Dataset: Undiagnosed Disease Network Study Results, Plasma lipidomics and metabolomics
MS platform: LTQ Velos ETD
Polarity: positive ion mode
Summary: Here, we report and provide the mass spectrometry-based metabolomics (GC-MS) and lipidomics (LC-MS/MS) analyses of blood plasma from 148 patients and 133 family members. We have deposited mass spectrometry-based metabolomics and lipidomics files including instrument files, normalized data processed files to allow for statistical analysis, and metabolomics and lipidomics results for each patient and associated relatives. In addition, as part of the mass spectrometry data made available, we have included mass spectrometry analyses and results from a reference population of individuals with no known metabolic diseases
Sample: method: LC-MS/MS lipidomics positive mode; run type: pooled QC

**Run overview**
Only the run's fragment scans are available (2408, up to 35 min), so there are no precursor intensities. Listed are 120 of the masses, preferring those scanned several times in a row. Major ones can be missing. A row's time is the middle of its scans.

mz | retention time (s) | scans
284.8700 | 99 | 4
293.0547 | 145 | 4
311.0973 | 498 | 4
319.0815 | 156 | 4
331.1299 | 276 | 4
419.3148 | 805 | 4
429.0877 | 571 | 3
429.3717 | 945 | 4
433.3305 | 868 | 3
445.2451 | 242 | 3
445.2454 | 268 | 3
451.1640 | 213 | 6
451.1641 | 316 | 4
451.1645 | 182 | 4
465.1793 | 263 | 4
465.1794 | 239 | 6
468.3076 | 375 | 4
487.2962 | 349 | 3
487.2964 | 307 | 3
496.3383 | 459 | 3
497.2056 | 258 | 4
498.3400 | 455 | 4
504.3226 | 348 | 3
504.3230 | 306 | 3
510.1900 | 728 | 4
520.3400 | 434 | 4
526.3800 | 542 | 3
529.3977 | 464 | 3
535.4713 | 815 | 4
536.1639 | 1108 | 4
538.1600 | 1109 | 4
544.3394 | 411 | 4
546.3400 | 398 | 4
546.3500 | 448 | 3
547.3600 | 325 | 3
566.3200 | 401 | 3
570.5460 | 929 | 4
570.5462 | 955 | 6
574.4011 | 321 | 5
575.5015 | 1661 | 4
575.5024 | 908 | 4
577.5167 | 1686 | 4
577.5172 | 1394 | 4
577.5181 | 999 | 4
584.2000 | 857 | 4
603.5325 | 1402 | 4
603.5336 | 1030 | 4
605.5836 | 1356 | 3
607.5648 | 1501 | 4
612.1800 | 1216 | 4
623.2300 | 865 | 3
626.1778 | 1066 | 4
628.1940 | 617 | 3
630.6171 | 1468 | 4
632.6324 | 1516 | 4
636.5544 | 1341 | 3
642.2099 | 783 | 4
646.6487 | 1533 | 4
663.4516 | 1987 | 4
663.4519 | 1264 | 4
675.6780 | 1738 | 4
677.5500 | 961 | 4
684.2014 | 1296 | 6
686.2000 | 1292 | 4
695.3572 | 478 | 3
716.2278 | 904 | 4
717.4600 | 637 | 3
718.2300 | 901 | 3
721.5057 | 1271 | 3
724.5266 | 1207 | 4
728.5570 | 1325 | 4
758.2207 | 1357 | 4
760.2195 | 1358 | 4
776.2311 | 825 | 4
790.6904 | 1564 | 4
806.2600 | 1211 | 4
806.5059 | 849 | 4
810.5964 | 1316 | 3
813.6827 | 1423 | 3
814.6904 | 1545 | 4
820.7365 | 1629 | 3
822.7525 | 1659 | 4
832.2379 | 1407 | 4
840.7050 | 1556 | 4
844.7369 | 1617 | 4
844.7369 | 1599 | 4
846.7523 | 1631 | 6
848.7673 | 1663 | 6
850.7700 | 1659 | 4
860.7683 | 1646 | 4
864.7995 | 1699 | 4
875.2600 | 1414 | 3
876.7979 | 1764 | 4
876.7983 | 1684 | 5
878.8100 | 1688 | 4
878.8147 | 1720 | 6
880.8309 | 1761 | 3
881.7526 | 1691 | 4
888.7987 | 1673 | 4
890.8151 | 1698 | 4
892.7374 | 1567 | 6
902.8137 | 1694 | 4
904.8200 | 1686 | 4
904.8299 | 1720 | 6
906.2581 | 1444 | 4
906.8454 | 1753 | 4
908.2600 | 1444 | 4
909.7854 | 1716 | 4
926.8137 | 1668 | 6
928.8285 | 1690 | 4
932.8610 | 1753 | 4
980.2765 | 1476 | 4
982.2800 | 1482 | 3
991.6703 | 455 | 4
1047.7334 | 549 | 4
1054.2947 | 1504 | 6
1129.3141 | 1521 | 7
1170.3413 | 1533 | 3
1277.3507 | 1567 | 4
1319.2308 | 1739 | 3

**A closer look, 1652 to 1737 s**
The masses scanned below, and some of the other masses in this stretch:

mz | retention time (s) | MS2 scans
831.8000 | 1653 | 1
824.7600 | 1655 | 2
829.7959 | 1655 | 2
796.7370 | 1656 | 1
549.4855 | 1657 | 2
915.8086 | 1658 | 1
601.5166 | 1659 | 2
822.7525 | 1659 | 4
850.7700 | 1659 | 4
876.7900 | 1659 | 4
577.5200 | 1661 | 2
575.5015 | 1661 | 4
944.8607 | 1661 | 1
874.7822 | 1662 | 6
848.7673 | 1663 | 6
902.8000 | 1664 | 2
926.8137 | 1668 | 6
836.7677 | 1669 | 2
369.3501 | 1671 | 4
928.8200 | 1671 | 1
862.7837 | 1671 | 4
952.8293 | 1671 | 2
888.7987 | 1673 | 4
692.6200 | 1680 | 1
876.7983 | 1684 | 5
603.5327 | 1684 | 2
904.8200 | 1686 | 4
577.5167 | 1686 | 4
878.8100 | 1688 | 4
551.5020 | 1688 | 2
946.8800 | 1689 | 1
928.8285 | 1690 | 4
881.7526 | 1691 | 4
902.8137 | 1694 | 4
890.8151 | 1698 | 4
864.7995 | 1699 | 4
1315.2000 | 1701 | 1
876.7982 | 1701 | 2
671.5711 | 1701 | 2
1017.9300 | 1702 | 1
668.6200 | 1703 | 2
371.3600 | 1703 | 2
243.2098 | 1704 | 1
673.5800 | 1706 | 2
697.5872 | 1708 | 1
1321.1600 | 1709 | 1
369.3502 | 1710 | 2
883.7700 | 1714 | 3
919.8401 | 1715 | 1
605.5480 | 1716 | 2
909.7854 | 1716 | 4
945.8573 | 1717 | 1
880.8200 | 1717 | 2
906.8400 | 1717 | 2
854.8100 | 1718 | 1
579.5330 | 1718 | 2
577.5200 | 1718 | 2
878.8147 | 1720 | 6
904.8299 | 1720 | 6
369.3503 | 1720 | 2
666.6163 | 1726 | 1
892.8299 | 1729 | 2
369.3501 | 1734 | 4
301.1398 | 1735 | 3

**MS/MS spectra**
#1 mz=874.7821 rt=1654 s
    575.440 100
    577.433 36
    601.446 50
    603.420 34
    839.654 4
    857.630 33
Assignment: Ion formula probably C55H104NO6+. A better scan would help confirm this. Much of the strong signal is not assigned to this ion.

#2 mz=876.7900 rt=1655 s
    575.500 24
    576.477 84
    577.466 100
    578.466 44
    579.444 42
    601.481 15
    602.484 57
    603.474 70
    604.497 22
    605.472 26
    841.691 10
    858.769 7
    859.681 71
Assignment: Ion formula probably C55H104NO6+. The selected precursor is its M+2 isotope peak.

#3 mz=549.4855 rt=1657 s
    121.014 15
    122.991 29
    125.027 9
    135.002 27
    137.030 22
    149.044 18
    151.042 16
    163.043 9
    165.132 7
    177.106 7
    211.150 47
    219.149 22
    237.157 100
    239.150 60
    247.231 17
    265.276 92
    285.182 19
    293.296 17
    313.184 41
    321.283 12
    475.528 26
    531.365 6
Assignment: Ion formula C35H65O4+; adduct and structure open. A better scan would help confirm this. Much of the strong signal is not assigned to this ion.

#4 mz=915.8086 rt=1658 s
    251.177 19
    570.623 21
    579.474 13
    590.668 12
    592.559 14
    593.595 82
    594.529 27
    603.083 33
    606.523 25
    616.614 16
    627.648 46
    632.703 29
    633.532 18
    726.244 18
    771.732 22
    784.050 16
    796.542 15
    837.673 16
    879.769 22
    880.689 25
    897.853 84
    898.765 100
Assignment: Ion formula C57H107N2O6+; adduct and structure open. This ion alone may not settle the call.

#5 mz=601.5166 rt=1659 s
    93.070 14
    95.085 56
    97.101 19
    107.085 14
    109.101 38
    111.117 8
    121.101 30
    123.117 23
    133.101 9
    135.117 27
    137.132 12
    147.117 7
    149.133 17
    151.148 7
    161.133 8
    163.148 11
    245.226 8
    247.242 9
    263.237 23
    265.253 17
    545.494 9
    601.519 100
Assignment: Ion formula probably C39H69O4+. (p = 0.85).
Annotated peaks:
601.519: C39H69O4+ precursor
545.494: C36H65O3+
265.253: C18H33O+
263.237: C18H31O+
247.242: C18H31+
245.226: C18H29+
163.148: C12H19+
161.133: C12H17+
151.148: C11H19+
149.133: C11H17+
147.117: C11H15+
137.132: C10H17+
135.117: C10H15+
133.101: C10H13+
123.117: C9H15+
121.101: C9H13+
111.117: C8H15+
109.101: C8H13+
107.085: C8H11+
97.101: C7H13+
95.085: C7H11+
93.070: C7H9+

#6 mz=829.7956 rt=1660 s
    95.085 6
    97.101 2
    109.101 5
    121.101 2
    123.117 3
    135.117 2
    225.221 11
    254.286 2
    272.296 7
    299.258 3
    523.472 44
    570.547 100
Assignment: By mass alone: 109.101 C8H13+, 95.085 C7H11+.

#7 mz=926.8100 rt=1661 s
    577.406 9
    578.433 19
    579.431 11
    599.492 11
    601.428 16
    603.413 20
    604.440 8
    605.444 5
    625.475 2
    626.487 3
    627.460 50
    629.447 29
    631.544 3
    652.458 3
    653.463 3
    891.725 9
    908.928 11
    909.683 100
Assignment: Ion formula probably C59H106NO6+. The selected precursor is its M+2 isotope peak.

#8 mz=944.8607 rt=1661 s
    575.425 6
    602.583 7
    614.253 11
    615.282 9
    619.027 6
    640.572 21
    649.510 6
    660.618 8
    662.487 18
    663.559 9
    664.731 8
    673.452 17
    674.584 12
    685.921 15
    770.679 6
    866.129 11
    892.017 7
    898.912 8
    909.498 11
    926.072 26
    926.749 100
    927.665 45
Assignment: Ion formula probably C60H114NO6+. Much of the strong signal is not assigned to this ion.

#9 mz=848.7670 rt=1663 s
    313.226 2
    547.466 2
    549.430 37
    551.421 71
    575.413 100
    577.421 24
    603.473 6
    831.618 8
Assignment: Ion formula C53H102NO6+; adduct and structure open. A better scan would help confirm this. Much of the strong signal is not assigned to this ion.

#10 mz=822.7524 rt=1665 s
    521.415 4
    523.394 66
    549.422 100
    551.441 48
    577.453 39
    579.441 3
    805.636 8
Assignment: Ion formula C51H100NO6+; adduct and structure open. A better scan would help confirm this. Much of the strong signal is not assigned to this ion.

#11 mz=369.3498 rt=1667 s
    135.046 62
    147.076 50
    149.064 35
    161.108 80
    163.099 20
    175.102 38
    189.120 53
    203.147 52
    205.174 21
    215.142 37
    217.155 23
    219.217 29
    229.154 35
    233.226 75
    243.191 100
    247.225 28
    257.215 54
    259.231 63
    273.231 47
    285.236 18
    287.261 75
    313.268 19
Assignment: Ion formula probably C27H45+. A better scan would help confirm this. Much of the strong signal is not assigned to this ion.

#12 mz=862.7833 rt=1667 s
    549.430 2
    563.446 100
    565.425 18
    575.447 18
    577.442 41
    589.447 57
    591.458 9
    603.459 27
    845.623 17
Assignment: Ion formula C54H104NO6+; adduct and structure open. A better scan would help confirm this. Much of the strong signal is not assigned to this ion.

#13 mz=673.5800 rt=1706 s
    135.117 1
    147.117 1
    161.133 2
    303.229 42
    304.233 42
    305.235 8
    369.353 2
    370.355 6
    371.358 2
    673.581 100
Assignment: Ion formula probably C45H76NaO2+. The selected precursor is its M+2 isotope peak.

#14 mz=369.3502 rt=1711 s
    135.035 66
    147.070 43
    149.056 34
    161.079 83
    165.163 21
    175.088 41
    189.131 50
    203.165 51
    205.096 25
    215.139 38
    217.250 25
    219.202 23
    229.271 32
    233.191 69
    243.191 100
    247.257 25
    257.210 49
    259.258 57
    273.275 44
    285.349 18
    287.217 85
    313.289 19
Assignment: Ion formula C27H45+; adduct and structure open. A better scan would help confirm this. Much of the strong signal is not assigned to this ion.

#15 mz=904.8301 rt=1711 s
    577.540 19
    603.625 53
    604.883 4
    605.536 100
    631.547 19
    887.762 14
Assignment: Ion formula probably C57H110NO6+. (p = 0.85).
Annotated peaks:
605.536: C38H71NO4+•

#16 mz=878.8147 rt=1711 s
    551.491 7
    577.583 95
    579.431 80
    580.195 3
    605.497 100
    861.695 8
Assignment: Ion formula probably C55H108NO6+. Much of the strong signal is not assigned to this ion.

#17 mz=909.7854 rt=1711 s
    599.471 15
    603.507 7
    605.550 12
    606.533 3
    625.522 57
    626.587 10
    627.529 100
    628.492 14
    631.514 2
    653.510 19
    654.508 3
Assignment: Ion formula probably C57H106NaO6+.
Annotated peaks:
653.510: C40H70NaO5+
627.529: C39H72NaO4+

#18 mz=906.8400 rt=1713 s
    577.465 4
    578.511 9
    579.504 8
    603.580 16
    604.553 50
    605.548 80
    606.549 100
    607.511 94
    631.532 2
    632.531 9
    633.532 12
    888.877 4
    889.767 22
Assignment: Ion formula probably C57H110NO6+. The selected precursor is its M+2 isotope peak.

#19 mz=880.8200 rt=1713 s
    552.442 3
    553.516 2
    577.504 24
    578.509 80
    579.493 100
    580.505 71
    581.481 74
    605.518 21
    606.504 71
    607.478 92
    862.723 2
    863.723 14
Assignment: Ion formula C55H108NO6+; adduct and structure open. The selected precursor is its M+2 isotope peak.

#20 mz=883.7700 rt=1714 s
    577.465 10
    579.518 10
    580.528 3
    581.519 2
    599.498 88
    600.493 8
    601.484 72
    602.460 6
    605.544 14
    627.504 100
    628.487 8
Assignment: Ion formula C55H104NaO6+; adduct and structure open. A better scan would help confirm this.

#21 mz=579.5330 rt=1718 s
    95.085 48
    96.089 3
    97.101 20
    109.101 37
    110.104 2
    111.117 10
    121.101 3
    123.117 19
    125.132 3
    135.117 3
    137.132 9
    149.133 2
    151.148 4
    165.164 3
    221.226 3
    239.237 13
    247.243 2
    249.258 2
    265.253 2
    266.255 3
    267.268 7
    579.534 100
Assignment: Ion formula probably C37H71O4+.
Annotated peaks:
579.534: C37H71O4+ precursor
267.268: C18H35O+
265.253: C18H33O+
249.258: C18H33+
239.237: C16H31O+
221.226: C16H29+
165.164: C12H21+
151.148: C11H19+
149.133: C11H17+
137.132: C10H17+
135.117: C10H15+
125.132: C9H17+
123.117: C9H15+
121.101: C9H13+
111.117: C8H15+
109.101: C8H13+
97.101: C7H13+
95.085: C7H11+

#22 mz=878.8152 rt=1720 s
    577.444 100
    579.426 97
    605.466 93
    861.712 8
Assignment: Ion formula probably C55H108NO6+. Much of the strong signal is not assigned to this ion.

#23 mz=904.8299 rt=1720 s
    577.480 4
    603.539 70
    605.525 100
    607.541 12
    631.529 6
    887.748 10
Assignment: Ion formula probably C57H110NO6+. Much of the strong signal is not assigned to this ion.

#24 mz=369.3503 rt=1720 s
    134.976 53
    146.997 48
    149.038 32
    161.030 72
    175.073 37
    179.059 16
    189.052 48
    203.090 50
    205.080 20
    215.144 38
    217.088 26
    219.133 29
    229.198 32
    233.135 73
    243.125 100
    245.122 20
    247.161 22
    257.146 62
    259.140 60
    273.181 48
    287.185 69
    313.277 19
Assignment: Ion formula C27H45+; adduct and structure open. A better scan would help confirm this. Much of the strong signal is not assigned to this ion.

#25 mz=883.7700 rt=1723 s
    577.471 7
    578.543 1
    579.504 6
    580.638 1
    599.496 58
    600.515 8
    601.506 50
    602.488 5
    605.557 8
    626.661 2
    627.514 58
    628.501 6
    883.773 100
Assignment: Ion formula probably C55H104NaO6+. This ion alone may not settle the call.

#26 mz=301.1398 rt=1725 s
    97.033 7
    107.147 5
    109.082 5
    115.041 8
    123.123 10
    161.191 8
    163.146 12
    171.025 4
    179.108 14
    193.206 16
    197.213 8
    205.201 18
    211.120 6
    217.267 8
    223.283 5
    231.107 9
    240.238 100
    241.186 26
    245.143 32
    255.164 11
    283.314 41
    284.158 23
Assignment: Ion formula probably C16H22NaO4+. A better scan would help confirm this.

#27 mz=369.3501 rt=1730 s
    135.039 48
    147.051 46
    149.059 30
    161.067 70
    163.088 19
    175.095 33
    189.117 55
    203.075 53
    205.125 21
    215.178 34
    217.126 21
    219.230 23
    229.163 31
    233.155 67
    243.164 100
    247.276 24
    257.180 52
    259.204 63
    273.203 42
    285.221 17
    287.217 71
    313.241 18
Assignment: Ion formula C27H45+; adduct and structure open. A better scan would help confirm this. Much of the strong signal is not assigned to this ion.

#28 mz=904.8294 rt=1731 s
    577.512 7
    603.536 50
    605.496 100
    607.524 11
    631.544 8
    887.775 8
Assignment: Ion formula C57H110NO6+; adduct and structure open.

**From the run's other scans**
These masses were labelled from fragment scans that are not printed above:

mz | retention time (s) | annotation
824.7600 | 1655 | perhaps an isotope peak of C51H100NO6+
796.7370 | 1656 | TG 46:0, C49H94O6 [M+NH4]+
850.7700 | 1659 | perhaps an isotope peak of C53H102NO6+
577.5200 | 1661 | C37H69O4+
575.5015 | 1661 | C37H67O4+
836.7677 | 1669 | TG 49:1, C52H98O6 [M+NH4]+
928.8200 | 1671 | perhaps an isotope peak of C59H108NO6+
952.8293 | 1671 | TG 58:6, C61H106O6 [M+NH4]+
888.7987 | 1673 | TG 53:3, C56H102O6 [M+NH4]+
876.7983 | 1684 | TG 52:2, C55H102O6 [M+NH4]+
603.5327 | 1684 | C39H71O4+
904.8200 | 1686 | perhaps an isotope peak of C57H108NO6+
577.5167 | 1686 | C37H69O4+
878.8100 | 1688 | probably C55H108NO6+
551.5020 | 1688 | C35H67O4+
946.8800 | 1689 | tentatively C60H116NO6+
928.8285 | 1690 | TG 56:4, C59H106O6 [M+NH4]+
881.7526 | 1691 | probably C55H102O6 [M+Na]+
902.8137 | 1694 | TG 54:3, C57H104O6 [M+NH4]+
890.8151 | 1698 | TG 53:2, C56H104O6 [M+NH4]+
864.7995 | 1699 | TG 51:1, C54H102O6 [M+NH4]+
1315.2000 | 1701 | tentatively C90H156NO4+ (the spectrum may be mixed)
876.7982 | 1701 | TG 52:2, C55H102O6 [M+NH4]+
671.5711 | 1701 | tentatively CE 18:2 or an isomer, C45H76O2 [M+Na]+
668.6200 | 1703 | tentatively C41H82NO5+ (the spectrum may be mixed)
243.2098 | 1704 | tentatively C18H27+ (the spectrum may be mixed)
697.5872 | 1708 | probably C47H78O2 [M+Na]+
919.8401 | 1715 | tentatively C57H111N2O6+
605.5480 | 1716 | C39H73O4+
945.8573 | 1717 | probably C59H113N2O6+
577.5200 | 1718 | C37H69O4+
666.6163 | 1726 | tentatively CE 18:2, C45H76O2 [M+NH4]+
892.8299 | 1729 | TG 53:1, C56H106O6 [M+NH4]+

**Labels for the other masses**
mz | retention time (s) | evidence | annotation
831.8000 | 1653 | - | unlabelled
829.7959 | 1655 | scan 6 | unlabelled
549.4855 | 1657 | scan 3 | probably C35H65O4+ (the spectrum may be mixed)
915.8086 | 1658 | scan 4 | probably C57H107N2O6+
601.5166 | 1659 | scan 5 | tentatively C39H69O4+
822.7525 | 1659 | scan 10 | probably C51H100NO6+ (the spectrum may be mixed)
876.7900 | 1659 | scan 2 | perhaps an isotope peak of C55H104NO6+
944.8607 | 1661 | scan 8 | tentatively C60H114NO6+ (the spectrum may be mixed)
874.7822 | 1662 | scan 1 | tentatively C55H104NO6+ (the spectrum may be mixed)
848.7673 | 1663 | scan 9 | probably C53H102NO6+ (the spectrum may be mixed)
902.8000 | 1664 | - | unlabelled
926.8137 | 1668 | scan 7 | perhaps an isotope peak of C59H106NO6+
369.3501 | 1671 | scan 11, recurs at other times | tentatively C27H45+ (the spectrum may be mixed) (perhaps background, or a peak's tail)
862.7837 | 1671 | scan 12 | probably C54H104NO6+ (the spectrum may be mixed)
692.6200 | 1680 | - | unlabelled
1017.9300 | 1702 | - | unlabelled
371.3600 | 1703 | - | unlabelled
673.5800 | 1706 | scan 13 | perhaps an isotope peak of C45H76NaO2+
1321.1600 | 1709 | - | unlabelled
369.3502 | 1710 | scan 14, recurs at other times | probably C27H45+ (the spectrum may be mixed) (perhaps background, or a peak's tail)
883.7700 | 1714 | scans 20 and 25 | probably C55H104NaO6+
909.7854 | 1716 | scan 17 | tentatively C57H106NaO6+
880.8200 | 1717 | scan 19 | perhaps an isotope peak of C55H108NO6+
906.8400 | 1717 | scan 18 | perhaps an isotope peak of C57H110NO6+
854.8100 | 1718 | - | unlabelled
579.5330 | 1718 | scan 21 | tentatively C37H71O4+
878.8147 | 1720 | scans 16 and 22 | tentatively C55H108NO6+ (the spectrum may be mixed)
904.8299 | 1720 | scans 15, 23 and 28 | tentatively C57H110NO6+
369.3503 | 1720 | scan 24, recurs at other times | probably C27H45+ (the spectrum may be mixed) (perhaps background, or a peak's tail)
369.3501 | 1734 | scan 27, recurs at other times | probably C27H45+ (the spectrum may be mixed) (perhaps background, or a peak's tail)
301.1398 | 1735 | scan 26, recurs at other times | tentatively C16H22NaO4+ (perhaps background, or a peak's tail)